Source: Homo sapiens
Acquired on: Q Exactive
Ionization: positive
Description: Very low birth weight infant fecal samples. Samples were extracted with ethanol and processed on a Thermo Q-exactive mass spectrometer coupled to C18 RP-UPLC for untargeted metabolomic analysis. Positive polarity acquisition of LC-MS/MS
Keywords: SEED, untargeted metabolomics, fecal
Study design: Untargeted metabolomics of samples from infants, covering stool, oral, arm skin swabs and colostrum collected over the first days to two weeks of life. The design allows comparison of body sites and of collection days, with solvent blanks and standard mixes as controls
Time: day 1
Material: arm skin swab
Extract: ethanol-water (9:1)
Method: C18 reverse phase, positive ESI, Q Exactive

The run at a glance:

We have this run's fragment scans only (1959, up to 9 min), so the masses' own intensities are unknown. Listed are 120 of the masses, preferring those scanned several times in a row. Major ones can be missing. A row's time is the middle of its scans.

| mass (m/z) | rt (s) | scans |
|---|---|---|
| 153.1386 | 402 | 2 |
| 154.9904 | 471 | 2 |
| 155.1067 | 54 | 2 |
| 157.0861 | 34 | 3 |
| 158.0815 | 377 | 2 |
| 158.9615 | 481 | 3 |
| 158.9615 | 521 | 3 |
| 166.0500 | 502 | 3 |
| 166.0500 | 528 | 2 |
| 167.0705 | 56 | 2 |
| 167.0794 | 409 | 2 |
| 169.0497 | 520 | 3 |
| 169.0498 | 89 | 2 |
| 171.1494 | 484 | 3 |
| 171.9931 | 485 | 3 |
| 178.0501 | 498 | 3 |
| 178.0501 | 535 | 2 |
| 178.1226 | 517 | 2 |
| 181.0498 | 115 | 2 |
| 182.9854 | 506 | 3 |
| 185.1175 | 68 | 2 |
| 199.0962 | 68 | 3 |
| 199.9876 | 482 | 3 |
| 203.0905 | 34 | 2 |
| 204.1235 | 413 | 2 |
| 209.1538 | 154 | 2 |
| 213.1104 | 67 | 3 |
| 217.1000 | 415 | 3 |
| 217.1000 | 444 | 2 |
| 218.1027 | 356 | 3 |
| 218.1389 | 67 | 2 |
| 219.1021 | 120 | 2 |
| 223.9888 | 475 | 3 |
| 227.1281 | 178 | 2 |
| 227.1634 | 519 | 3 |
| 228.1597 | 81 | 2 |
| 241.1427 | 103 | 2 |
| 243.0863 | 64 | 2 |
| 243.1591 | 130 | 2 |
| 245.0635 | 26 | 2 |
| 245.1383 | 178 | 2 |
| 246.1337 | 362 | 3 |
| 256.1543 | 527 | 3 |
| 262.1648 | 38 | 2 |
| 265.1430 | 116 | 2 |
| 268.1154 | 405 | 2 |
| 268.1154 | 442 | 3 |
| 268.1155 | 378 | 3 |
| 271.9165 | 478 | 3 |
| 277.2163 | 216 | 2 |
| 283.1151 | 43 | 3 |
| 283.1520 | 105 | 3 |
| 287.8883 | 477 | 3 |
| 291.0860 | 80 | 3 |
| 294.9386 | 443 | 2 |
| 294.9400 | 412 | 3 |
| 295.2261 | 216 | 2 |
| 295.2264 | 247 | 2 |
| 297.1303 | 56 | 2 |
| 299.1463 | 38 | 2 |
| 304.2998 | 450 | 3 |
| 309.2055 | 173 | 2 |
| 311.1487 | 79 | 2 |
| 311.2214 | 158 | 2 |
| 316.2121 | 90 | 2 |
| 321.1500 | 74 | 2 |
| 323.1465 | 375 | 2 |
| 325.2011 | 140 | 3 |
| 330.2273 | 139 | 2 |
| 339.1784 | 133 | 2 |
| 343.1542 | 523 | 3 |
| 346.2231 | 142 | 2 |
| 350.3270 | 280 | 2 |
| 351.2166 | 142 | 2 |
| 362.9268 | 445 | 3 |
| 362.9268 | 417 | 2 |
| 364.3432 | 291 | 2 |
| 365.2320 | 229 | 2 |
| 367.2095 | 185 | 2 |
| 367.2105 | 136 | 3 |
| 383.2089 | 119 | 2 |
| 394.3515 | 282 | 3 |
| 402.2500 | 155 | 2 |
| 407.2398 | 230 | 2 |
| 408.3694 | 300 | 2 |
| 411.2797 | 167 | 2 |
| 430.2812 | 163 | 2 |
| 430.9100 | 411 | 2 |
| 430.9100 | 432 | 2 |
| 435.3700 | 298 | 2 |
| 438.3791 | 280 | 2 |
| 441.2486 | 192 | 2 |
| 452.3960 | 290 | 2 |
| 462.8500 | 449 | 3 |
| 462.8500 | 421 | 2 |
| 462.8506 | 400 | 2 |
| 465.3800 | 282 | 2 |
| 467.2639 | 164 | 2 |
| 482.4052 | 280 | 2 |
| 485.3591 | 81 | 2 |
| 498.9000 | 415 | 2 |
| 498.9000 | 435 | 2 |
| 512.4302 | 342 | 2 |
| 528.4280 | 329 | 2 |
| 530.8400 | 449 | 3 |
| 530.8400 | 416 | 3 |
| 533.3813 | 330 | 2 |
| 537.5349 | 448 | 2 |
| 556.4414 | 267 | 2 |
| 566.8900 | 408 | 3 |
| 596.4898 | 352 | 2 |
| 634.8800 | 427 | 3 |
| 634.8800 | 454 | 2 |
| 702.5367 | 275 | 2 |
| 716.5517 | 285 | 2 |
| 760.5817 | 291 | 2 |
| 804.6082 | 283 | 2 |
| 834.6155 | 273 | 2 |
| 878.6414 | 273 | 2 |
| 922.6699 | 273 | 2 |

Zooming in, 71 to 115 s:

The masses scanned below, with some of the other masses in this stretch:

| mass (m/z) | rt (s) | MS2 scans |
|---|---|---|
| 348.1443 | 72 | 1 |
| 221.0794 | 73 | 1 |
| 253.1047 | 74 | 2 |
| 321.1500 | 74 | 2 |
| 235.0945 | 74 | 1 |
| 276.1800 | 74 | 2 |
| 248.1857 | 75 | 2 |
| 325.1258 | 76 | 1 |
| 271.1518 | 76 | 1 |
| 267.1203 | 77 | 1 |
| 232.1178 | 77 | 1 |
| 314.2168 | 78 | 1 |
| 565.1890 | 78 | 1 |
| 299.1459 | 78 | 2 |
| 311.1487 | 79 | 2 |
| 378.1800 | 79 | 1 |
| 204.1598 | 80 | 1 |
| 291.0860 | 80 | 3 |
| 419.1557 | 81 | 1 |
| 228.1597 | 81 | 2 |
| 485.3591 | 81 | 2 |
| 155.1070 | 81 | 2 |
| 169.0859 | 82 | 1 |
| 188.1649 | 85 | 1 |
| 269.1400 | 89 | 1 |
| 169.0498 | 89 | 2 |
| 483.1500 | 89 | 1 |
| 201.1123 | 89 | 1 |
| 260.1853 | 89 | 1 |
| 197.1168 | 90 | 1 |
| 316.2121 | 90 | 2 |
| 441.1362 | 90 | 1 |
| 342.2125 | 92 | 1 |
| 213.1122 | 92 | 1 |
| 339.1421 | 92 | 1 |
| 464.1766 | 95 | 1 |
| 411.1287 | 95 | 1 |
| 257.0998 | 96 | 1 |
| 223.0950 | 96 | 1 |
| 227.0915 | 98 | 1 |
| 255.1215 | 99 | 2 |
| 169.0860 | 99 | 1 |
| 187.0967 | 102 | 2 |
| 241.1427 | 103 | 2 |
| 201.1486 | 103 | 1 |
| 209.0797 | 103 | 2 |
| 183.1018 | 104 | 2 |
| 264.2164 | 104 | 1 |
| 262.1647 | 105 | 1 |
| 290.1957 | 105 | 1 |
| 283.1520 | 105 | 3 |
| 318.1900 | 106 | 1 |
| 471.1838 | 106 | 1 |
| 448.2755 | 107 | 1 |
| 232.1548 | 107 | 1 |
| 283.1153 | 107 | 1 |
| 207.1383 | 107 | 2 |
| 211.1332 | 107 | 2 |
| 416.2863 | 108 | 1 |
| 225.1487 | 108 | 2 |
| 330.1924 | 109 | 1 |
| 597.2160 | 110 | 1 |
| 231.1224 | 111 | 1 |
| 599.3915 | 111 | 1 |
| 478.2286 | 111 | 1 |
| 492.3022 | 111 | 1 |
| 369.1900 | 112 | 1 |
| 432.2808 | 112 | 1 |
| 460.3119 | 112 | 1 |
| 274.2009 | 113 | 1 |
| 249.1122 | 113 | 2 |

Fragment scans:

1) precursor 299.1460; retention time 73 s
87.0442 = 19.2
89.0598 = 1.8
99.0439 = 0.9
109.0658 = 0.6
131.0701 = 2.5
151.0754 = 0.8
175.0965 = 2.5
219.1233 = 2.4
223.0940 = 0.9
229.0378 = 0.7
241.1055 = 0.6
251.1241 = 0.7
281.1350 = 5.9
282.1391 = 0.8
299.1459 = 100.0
Neutral losses: H2O to 281.1350. Small ions: 89.0598 C4H9O2+, 87.0442 C4H7O2+. Tentative formulas, best first: C13H24NaO6+ 0.14; C10H23N2O8+ 0.13.

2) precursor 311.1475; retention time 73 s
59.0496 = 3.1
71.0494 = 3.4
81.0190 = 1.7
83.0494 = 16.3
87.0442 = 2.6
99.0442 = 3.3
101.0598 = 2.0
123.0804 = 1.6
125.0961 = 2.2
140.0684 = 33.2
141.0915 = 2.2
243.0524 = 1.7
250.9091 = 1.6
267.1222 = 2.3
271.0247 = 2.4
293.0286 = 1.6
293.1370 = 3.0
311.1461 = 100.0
Best ion formula, uncertain: C14H24NaO6+. A better scan would help confirm this.

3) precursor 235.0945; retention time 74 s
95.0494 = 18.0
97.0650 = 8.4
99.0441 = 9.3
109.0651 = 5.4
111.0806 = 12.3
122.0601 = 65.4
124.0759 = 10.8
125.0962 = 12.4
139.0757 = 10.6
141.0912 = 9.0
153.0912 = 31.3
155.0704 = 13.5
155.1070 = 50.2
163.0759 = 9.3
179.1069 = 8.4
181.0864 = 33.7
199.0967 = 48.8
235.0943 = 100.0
Best ion formula, uncertain: C11H16NaO4+.
Annotated peaks:
- 235.0943 C11H16NaO4+ (precursor)
- 199.0967 C10H15O4+ loss of CHNa
- 181.0864 C10H13O3+ loss of CH3NaO
- 163.0759 C10H11O2+
- 155.1070 C9H15O2+ loss of C2HNaO2
- 155.0704 C8H11O3+ loss of C3H5NaO
- 153.0912 C9H13O2+ loss of C2H3NaO2
- 141.0912 C8H13O2+ loss of C3H3NaO2
- 139.0757 C8H11O2+ loss of C3H5NaO2
- 111.0806 C7H11O+
- 109.0651 C7H9O+
- 99.0441 C5H7O2+
- 97.0650 C6H9O+
- 95.0494 C6H7O+

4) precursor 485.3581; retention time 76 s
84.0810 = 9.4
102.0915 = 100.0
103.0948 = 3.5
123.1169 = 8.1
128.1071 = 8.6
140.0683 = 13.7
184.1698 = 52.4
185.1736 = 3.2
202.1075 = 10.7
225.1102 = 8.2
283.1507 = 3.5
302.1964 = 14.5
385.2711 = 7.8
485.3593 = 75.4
[M+H]+ of C26H48N2O6; a weak lead is CC1(C)CC(OC(=O)CCC(=O)OC2CC(C)(C)N(CCO)C(C)(C)C2)CC(C)(C)N1CCO or something close to it.
Candidates for C26H48N2O6 [M+H]+, with the chance of each:
- 0.39 CC1(C)CC(OC(=O)CCC(=O)OC2CC(C)(C)N(CCO)C(C)(C)C2)CC(C)(C)N1CCO
- 0.06 CCON1C(C)(C)CC(OC(=O)CCC(=O)OC2CC(C)(C)N(OCC)C(C)(C)C2)CC1(C)C
- 0.55 other
Annotated peaks:
- 485.3593 C26H49N2O6+ (precursor)
- 385.2711 C20H37N2O5+
- 302.1964 C15H28NO5+
- 202.1075 C9H16NO4+
- 184.1698 C11H22NO+
- 128.1071 C7H14NO+
- 123.1169 C9H15+
- 102.0915 C5H12NO+
- 84.0810 C5H10N+

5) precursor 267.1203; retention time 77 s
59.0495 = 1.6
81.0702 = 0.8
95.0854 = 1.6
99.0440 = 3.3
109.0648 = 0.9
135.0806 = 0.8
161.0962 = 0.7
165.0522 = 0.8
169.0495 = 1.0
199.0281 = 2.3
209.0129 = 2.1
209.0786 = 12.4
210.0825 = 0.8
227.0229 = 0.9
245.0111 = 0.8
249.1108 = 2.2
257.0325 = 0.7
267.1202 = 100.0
C12H20NaO5+; most likely C12H20O5 as [M+Na]+. No structure assigned.
Annotated peaks:
- 267.1202 C12H20NaO5+ (precursor)
- 249.1108 C12H18NaO4+ loss of H2O
- 209.0786 C9H14NaO4+ loss of C3H6O
- 169.0495 C8H9O4+
- 165.0522 C7H10NaO3+
- 161.0962 C11H13O+
- 135.0806 C9H11O+
- 109.0648 C7H9O+
- 99.0440 C5H7O2+
- 95.0854 C7H11+
- 81.0702 C6H9+
- 59.0495 C3H7O+

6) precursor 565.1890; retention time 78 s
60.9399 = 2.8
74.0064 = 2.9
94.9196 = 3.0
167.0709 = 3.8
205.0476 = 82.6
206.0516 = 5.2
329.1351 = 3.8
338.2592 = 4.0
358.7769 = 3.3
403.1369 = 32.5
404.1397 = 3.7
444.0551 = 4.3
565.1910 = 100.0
C25H34NaO13+; most likely C25H34O13 as [M+Na]+. No structure assigned.
Annotated peaks:
- 565.1910 C25H34NaO13+ (precursor)
- 403.1369 C19H24NaO8+
- 329.1351 C17H22NaO5+
- 205.0476 C9H10NaO4+
- 167.0709 C9H11O3+

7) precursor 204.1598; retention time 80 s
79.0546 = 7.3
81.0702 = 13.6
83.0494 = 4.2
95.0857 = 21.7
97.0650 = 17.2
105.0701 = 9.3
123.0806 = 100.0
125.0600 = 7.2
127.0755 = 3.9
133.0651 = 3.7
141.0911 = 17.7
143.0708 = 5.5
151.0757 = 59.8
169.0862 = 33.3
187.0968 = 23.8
C10H22NO3+; most likely C10H18O3 as [M+NH4]+. No structure assigned.
Annotated peaks:
- 141.0911 C8H13O2+
- 105.0701 C8H9+
- 97.0650 C6H9O+
- 95.0857 C7H11+
- 83.0494 C5H7O+
- 81.0702 C6H9+
- 79.0546 C6H7+

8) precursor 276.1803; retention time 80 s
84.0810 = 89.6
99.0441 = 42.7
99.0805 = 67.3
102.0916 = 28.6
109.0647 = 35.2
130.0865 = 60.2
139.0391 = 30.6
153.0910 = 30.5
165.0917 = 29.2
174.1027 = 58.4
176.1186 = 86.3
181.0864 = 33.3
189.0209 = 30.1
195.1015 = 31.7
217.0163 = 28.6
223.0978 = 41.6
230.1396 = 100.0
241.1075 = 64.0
Best ion formula, uncertain: C13H26NO5+. This ion alone may not settle the call.
Annotated peaks:
- 230.1396 C11H20NO4+ loss of C2H6O
- 195.1015 C11H15O3+
- 181.0864 C10H13O3+
- 165.0917 C10H13O2+
- 139.0391 C7H7O3+
- 130.0865 C6H12NO2+
- 109.0647 C7H9O+
- 102.0916 C5H12NO+
- 99.0805 C6H11O+
- 99.0441 C5H7O2+
- 84.0810 C5H10N+

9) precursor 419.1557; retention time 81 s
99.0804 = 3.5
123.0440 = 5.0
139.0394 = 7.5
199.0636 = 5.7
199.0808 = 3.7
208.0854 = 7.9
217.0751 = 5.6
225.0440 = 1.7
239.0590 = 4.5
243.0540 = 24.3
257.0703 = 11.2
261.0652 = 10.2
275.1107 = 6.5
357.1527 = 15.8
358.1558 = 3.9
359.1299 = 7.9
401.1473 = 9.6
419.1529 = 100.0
Small ions: 139.0394 C7H7O3+. Tentative formulas, best first: C19H23N4O7+ 0.30.

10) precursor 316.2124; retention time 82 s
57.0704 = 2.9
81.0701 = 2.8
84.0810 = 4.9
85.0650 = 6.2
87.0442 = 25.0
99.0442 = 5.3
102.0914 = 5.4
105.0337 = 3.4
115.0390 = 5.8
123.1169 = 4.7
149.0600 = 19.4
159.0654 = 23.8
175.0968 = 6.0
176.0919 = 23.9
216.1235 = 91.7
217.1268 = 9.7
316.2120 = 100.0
[M+H]+ of C16H29NO5; best candidate, uncertain: COC(=O)CCC(=O)OCCN1C(C)(C)CC(O)CC1(C)C.
Candidates for C16H29NO5 [M+H]+, with the chance of each:
- 0.63 COC(=O)CCC(=O)OCCN1C(C)(C)CC(O)CC1(C)C
- 0.06 C=C(CC(=O)OC)OOCCN1C(C)(C)CC(O)CC1(C)C
- 0.03 COC(=O)CCC(=O)OCCN1C(C)(C)CCC(O)C1(C)C
- 0.28 other
Annotated peaks:
- 316.2120 C16H30NO5+ (precursor)
- 216.1235 C10H18NO4+
- 176.0919 C7H14NO4+
- 175.0968 C8H15O4+
- 159.0654 C7H11O4+
- 149.0600 C9H9O2+
- 123.1169 C9H15+
- 115.0390 C5H7O3+
- 102.0914 C5H12NO+
- 99.0442 C5H7O2+
- 87.0442 C4H7O2+
- 85.0650 C5H9O+
- 84.0810 C5H10N+

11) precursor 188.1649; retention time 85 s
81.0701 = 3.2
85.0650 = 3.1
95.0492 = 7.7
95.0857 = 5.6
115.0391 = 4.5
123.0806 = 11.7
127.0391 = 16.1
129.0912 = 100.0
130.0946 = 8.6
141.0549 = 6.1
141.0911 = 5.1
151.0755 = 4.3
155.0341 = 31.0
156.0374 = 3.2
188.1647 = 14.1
C10H22NO2+; most likely C10H22NO2 as [M]+. No structure assigned. Class: Organonitrogen compounds.
Candidates for C10H22NO2 [M]+, with the chance of each:
- 0.16 trimethyl-[2-(3-methylbutanoyloxy)ethyl]azanium, CC(C)CC(=O)OCC[N+](C)(C)C
- 0.08 trimethyl(2-pentanoyloxyethyl)azanium, CCCCC(=O)OCC[N+](C)(C)C
- 0.76 other
Annotated peaks:
- 188.1647 C10H22NO2+ (precursor)
- 129.0912 C7H13O2+ loss of C3H9N
- 95.0857 C7H11+
- 95.0492 C6H7O+

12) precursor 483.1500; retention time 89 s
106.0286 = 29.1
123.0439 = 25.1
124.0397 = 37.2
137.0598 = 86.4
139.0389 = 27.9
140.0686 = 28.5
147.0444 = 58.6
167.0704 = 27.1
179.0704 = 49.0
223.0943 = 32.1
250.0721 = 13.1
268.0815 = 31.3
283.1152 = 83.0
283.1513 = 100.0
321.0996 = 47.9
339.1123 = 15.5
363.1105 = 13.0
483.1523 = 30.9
Small ions: 124.0397 C6H6NO2+.

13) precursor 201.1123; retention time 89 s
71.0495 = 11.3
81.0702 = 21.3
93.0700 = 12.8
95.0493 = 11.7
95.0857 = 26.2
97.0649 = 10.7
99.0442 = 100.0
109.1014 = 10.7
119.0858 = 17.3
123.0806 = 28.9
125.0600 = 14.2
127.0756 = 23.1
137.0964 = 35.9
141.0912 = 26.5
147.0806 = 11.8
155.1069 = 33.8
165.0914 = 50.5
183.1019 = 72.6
The ion is C10H17O4+.
Annotated peaks:
- 183.1019 C10H15O3+ loss of H2O
- 165.0914 C10H13O2+ loss of 2 H2O
- 155.1069 C9H15O2+ loss of CH2O2
- 147.0806 C10H11O+ loss of 3 H2O
- 141.0912 C8H13O2+ loss of C2H4O2
- 137.0964 C9H13O+ loss of CH2O2 + H2O
- 127.0756 C7H11O2+ loss of C3H6O2
- 125.0600 C7H9O2+ loss of C3H8O2
- 119.0858 C9H11+
- 109.1014 C8H13+ loss of C2H4O4
- 99.0442 C5H7O2+
- 97.0649 C6H9O+
- 95.0857 C7H11+
- 95.0493 C6H7O+
- 93.0700 C7H9+
- 81.0702 C6H9+
- 71.0495 C4H7O+

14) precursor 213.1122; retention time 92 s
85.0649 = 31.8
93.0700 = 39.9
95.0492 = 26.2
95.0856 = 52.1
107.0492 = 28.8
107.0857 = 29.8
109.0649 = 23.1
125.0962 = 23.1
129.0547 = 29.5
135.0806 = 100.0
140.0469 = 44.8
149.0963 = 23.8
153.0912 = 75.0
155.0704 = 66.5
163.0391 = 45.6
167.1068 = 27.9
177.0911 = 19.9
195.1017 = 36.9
The ion is C11H17O4+. A better scan would help confirm this.
Annotated peaks:
- 195.1017 C11H15O3+ loss of H2O
- 177.0911 C11H13O2+ loss of 2 H2O
- 167.1068 C10H15O2+ loss of CH2O2
- 155.0704 C8H11O3+ loss of C3H6O
- 153.0912 C9H13O2+ loss of C2H4O2
- 149.0963 C10H13O+ loss of CH2O2 + H2O
- 140.0469 C7H8O3+•
- 135.0806 C9H11O+ loss of C2H6O3
- 129.0547 C6H9O3+ loss of C5H8O
- 109.0649 C7H9O+
- 107.0857 C8H11+
- 107.0492 C7H7O+
- 95.0856 C7H11+
- 95.0492 C6H7O+
- 93.0700 C7H9+
- 85.0649 C5H9O+

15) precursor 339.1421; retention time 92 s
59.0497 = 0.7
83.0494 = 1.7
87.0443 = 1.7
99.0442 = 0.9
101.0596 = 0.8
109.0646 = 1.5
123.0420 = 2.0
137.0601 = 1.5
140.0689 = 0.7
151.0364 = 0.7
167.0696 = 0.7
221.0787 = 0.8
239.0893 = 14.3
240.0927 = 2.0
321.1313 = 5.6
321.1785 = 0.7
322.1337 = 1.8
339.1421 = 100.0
C15H24NaO7+; most likely C15H24O7 as [M+Na]+. No structure assigned.
Annotated peaks:
- 339.1421 C15H24NaO7+ (precursor)
- 321.1313 C15H22NaO6+ loss of H2O
- 239.0893 C10H16NaO5+
- 221.0787 C10H14NaO4+
- 167.0696 C9H11O3+
- 151.0364 C6H8NaO3+
- 137.0601 C8H9O2+
- 123.0420 C5H8NaO2+
- 109.0646 C7H9O+
- 101.0596 C5H9O2+
- 99.0442 C5H7O2+
- 87.0443 C4H7O2+
- 83.0494 C5H7O+
- 59.0497 C3H7O+

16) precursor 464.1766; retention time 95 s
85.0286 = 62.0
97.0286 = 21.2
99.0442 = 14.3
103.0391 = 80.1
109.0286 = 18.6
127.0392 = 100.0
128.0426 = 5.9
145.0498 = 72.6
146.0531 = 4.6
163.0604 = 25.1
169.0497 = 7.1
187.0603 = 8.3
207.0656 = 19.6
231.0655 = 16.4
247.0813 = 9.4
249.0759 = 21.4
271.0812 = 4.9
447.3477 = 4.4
[M+NH4]+ of C19H26O12; a weak lead is COc1cc(OC2OC(COC(=O)CC(C)(O)CC(=O)O)C(O)C(O)C2O)ccc1O or something close to it.
Candidates for C19H26O12 [M+NH4]+, with the chance of each:
- 0.28 COc1cc(OC2OC(COC(=O)CC(C)(O)CC(=O)O)C(O)C(O)C2O)ccc1O
- 0.72 other
Annotated peaks:
- 271.0812 C12H15O7+
- 249.0759 C13H13O5+
- 247.0813 C10H15O7+
- 231.0655 C13H11O4+
- 207.0656 C11H11O4+
- 187.0603 C8H11O5+
- 169.0497 C8H9O4+
- 163.0604 C6H11O5+
- 145.0498 C6H9O4+
- 127.0392 C6H7O3+
- 109.0286 C6H5O2+
- 103.0391 C4H7O3+
- 99.0442 C5H7O2+
- 97.0286 C5H5O2+
- 85.0286 C4H5O2+

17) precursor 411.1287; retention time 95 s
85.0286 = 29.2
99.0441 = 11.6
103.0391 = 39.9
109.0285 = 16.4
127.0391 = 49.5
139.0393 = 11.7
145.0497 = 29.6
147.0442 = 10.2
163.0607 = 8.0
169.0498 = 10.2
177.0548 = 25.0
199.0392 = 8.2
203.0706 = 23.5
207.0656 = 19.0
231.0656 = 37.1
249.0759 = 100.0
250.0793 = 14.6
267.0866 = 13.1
Elutes with scan 16, and the two masses fit one molecule, C19H26O12, as [M+NH4]+ there and [M+H-2H2O]+ here. So this ion is probably C19H23O10+.
Annotated peaks:
- 267.0866 C13H15O6+
- 249.0759 C13H13O5+
- 231.0656 C13H11O4+
- 207.0656 C11H11O4+
- 203.0706 C12H11O3+
- 199.0392 C12H7O3+
- 177.0548 C10H9O3+
- 169.0498 C8H9O4+
- 163.0607 C6H11O5+
- 147.0442 C9H7O2+
- 145.0497 C6H9O4+
- 139.0393 C7H7O3+
- 127.0391 C6H7O3+
- 109.0285 C6H5O2+
- 103.0391 C4H7O3+
- 99.0441 C5H7O2+
- 85.0286 C4H5O2+

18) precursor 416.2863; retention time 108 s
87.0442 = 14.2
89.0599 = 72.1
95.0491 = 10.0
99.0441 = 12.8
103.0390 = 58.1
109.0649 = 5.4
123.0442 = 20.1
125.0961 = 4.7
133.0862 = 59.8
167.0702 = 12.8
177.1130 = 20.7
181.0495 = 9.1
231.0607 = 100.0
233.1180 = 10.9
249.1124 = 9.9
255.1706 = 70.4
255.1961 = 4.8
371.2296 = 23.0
C18H42NO9+; most likely C18H38O9 as [M+NH4]+. No structure assigned.
Annotated peaks:
- 371.2296 C16H35O9+ loss of C2H7N
- 255.1961 C15H27O3+
- 181.0495 C9H9O4+
- 177.1130 C8H17O4+
- 167.0702 C9H11O3+
- 133.0862 C6H13O3+
- 123.0442 C7H7O2+
- 109.0649 C7H9O+
- 103.0390 C4H7O3+
- 99.0441 C5H7O2+
- 95.0491 C6H7O+
- 89.0599 C4H9O2+
- 87.0442 C4H7O2+

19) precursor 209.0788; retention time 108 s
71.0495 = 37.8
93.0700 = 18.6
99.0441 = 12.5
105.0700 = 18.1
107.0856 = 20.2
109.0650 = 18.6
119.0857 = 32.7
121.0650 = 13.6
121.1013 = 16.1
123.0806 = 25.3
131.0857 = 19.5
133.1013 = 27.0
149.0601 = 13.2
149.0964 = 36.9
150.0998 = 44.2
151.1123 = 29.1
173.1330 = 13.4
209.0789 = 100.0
Small ions: 109.0650 C7H9O+, 107.0856 C8H11+, 93.0700 C7H9+, 71.0495 C4H7O+.

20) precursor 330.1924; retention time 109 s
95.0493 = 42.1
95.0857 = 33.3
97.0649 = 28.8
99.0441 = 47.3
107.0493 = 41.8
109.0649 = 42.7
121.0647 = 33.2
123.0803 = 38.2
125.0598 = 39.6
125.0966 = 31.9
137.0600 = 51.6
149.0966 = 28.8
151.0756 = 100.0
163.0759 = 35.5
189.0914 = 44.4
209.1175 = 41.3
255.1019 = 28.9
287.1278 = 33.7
C16H28NO6+; most likely C16H24O6 as [M+NH4]+. No structure assigned.
Candidates for C16H24O6 [M+NH4]+, with the chance of each:
- 0.12 CC(C)(O)C1CC23OC2C2OC(C)(C)C(O)CC24OC4C3O1
- 0.88 other
Annotated peaks:
- 209.1175 C12H17O3+
- 163.0759 C10H11O2+
- 151.0756 C9H11O2+
- 149.0966 C10H13O+
- 137.0600 C8H9O2+
- 125.0598 C7H9O2+
- 121.0647 C8H9O+
- 109.0649 C7H9O+
- 107.0493 C7H7O+
- 99.0441 C5H7O2+
- 97.0649 C6H9O+
- 95.0857 C7H11+
- 95.0493 C6H7O+

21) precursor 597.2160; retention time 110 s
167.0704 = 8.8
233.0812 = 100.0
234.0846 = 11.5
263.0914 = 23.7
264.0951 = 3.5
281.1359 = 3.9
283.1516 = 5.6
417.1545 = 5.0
Tentative formulas, best first: C23H37N2O16+ 0.10.

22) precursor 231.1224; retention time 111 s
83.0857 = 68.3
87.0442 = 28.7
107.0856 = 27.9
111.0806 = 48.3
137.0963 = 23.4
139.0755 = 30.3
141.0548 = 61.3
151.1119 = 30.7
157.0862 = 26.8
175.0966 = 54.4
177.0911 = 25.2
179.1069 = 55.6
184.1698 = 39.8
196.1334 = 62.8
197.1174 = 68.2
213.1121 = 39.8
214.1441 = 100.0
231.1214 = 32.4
C11H19O5+; most likely C11H18O5 as [M+H]+. No structure assigned.
Candidates for C11H18O5 [M+H]+, with the chance of each:
- 0.12 8-(oxiran-2-ylmethoxy)-8-oxooctanoic acid, O=C(O)CCCCCCC(=O)OCC1CO1
- 0.88 other
Annotated peaks:
- 231.1214 C11H19O5+ (precursor)
- 213.1121 C11H17O4+ loss of H2O
- 177.0911 C11H13O2+ loss of 3 H2O
- 175.0966 C8H15O4+ loss of C3H4O
- 157.0862 C8H13O3+ loss of C3H6O2
- 151.1119 C10H15O+ loss of CH4O4
- 141.0548 C7H9O3+ loss of C4H10O2
- 139.0755 C8H11O2+ loss of C3H8O3
- 137.0963 C9H13O+ loss of C2H6O4
- 111.0806 C7H11O+
- 107.0856 C8H11+
- 87.0442 C4H7O2+
- 83.0857 C6H11+

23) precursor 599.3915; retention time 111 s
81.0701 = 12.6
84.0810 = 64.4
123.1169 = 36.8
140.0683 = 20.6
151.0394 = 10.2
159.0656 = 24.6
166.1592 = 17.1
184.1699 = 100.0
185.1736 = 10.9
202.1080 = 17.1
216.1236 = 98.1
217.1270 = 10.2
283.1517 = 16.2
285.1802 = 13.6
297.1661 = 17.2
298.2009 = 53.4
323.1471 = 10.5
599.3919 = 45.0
Best ion formula, uncertain: C31H55N2O9+.
Annotated peaks:
- 599.3919 C31H55N2O9+ (precursor)
- 323.1471 C12H23N2O8+
- 298.2009 C16H28NO4+
- 297.1661 C11H25N2O7+
- 285.1802 C14H25N2O4+
- 283.1517 C10H23N2O7+
- 216.1236 C10H18NO4+
- 202.1080 C9H16NO4+
- 184.1699 C11H22NO+
- 166.1592 C11H20N+
- 159.0656 C7H11O4+
- 151.0394 C8H7O3+
- 123.1169 C9H15+
- 84.0810 C5H10N+
- 81.0701 C6H9+

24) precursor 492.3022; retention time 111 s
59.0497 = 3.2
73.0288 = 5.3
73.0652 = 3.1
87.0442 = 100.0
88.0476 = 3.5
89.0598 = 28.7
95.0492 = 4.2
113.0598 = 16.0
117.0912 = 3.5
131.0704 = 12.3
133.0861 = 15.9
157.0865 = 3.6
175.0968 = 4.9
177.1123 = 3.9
[M+NH4]+ of C20H42O12; a weak lead is OCCOCCOCCOCCOCCOOCCOCCOCCOCCOCCO or something close to it. Class: Organooxygen compounds.
Candidates for C20H42O12 [M+NH4]+, with the chance of each:
- 0.20 OCCOCCOCCOCCOCCOOCCOCCOCCOCCOCCO
- 0.80 other
Annotated peaks:
- 175.0968 C8H15O4+
- 133.0861 C6H13O3+
- 131.0704 C6H11O3+
- 113.0598 C6H9O2+
- 95.0492 C6H7O+
- 89.0598 C4H9O2+
- 87.0442 C4H7O2+
- 73.0288 C3H5O2+

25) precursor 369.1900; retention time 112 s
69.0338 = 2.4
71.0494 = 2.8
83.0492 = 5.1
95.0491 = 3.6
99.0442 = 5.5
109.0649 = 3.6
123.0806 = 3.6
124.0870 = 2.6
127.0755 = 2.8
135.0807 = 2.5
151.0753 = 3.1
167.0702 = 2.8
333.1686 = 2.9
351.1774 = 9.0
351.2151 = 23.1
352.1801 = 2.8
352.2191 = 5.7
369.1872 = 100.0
Best ion formula, uncertain: C19H29O7+. A better scan would help confirm this.

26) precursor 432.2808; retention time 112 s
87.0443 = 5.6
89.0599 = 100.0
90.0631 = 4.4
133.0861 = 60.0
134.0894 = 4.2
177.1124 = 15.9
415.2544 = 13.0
Likely Nonaethylene glycol, OCCOCCOCCOCCOCCOCCOCCOCCOCCO (C18H38O10, [M+NH4]+). Class: Organooxygen compounds.
Candidates for C18H38O10 [M+NH4]+, with the chance of each:
- 0.88 Nonaethylene glycol, OCCOCCOCCOCCOCCOCCOCCOCCOCCO
- 0.12 other
Annotated peaks:
- 415.2544 C18H39O10+ loss of NH3
- 177.1124 C8H17O4+
- 133.0861 C6H13O3+
- 89.0599 C4H9O2+
- 87.0443 C4H7O2+

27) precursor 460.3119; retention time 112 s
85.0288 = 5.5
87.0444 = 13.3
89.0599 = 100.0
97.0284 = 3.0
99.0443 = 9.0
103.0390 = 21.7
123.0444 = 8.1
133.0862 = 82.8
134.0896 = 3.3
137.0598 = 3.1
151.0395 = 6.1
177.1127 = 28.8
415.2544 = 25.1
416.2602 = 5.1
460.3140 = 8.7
[M+NH4]+ of C20H42O10; best candidate, uncertain: PEG-10EO, CCOCCOCCOCCOCCOCCOCCOCCOCCOCCO. Class: Organooxygen compounds.
Candidates for C20H42O10 [M+NH4]+, with the chance of each:
- 0.52 PEG-10EO, CCOCCOCCOCCOCCOCCOCCOCCOCCOCCO
- 0.48 other
Annotated peaks:
- 460.3140 C20H46NO10+ (precursor)
- 415.2544 C18H39O10+ loss of C2H7N
- 177.1127 C8H17O4+
- 151.0395 C8H7O3+
- 133.0862 C6H13O3+
- 123.0444 C7H7O2+
- 103.0390 C4H7O3+
- 99.0443 C5H7O2+
- 89.0599 C4H9O2+
- 87.0444 C4H7O2+
- 85.0288 C4H5O2+

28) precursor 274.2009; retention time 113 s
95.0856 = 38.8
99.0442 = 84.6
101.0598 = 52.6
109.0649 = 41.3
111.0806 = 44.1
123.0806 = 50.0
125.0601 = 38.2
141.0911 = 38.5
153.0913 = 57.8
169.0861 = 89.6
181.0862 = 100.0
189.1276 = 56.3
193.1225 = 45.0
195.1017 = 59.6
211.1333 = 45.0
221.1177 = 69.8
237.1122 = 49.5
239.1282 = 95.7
Best ion formula, uncertain: C14H28NO4+.
Annotated peaks:
- 211.1333 C12H19O3+
- 193.1225 C12H17O2+
- 189.1276 C13H17O+
- 141.0911 C8H13O2+
- 125.0601 C7H9O2+
- 111.0806 C7H11O+
- 109.0649 C7H9O+
- 101.0598 C5H9O2+
- 99.0442 C5H7O2+
- 95.0856 C7H11+

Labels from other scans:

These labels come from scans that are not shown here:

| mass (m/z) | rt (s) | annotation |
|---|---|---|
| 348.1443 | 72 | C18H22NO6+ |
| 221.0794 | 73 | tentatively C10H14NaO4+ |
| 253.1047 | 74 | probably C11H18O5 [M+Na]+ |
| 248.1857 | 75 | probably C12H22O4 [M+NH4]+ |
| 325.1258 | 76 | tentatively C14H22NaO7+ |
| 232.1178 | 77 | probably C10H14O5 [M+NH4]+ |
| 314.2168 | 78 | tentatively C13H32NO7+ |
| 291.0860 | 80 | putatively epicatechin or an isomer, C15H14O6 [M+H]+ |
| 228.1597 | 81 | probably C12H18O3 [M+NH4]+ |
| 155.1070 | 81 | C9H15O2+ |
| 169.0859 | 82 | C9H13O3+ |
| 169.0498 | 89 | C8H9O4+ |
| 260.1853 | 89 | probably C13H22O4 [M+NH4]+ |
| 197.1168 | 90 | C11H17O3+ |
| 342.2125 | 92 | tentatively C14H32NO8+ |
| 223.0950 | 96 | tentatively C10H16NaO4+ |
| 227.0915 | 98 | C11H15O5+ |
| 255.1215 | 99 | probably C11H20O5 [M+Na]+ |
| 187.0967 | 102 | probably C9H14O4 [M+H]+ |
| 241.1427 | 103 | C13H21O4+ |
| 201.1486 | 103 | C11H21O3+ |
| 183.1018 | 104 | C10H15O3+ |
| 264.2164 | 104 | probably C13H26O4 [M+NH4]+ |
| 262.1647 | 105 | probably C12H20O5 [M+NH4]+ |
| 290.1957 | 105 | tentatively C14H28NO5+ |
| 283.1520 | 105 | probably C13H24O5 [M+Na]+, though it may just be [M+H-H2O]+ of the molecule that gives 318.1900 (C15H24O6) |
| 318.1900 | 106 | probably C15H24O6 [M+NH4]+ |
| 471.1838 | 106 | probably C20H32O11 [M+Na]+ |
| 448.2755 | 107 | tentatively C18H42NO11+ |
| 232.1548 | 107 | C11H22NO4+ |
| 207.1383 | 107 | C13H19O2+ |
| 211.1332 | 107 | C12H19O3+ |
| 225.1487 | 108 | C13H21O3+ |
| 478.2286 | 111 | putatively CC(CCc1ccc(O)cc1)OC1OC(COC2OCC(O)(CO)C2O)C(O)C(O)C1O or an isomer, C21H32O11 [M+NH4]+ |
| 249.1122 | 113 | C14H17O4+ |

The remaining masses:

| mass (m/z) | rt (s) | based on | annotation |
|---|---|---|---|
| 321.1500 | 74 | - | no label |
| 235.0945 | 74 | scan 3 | tentatively C11H16NaO4+ |
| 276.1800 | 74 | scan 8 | tentatively C13H26NO5+ |
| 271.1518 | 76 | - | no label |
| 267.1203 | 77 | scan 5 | probably C12H20O5 [M+Na]+ |
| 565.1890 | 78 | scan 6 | probably C25H34O13 [M+Na]+ |
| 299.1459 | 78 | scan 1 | no label |
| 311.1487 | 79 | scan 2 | tentatively C14H24NaO6+ |
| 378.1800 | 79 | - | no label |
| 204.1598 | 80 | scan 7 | probably C10H18O3 [M+NH4]+ |
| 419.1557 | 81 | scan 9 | no label |
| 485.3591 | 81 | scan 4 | tentatively CC1(C)CC(OC(=O)CCC(=O)OC2CC(C)(C)N(CCO)C(C)(C)C2)CC(C)(C)N1CCO or an isomer, C26H48N2O6 [M+H]+, usually a lab contaminant |
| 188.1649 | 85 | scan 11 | probably C10H22NO2 [M]+ |
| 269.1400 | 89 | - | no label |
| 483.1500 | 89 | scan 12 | no label |
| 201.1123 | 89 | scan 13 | C10H17O4+ |
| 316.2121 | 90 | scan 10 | tentatively COC(=O)CCC(=O)OCCN1C(C)(C)CC(O)CC1(C)C, C16H29NO5 [M+H]+, usually a lab contaminant |
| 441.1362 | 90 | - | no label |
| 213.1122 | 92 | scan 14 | probably C11H17O4+ |
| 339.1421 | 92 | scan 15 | probably C15H24O7 [M+Na]+ |
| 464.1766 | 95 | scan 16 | tentatively COc1cc(OC2OC(COC(=O)CC(C)(O)CC(=O)O)C(O)C(O)C2O)ccc1O or an isomer, C19H26O12 [M+NH4]+ |
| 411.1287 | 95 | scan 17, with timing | probably [M+H-2H2O]+ of the molecule that gives 464.1766 (C19H26O12) |
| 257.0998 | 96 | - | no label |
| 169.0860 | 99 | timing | probably [M+H-H2O]+ of the molecule that gives 187.0967 (C9H14O4) |
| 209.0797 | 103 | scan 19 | no label |
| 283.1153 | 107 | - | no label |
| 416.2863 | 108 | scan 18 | probably C18H38O9 [M+NH4]+ |
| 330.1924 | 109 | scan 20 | probably C16H24O6 [M+NH4]+ |
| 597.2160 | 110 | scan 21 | no label |
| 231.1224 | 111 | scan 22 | probably C11H18O5 [M+H]+ |
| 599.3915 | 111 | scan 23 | tentatively C31H55N2O9+ |
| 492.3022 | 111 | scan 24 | tentatively OCCOCCOCCOCCOCCOOCCOCCOCCOCCOCCO or an isomer, C20H42O12 [M+NH4]+, usually a lab contaminant |
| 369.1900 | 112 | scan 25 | tentatively C19H29O7+ |
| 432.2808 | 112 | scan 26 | likely Nonaethylene glycol, C18H38O10 [M+NH4]+, usually a lab contaminant |
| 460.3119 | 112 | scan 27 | tentatively PEG-10EO, C20H42O10 [M+NH4]+, usually a lab contaminant |
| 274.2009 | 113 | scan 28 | tentatively C14H28NO4+ |

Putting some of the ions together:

- At 95 s, 2 masses probably come from one molecule, tentatively COc1cc(OC2OC(COC(=O)CC(C)(O)CC(=O)O)C(O)C(O)C2O)ccc1O or an isomer (C19H26O12): 464.1766 [M+NH4]+ and 411.1287 [M+H-2H2O]+.
- At 102 s, 2 masses probably come from one molecule, C9H14O4: 187.0967 [M+H]+ and 169.0860 [M+H-H2O]+.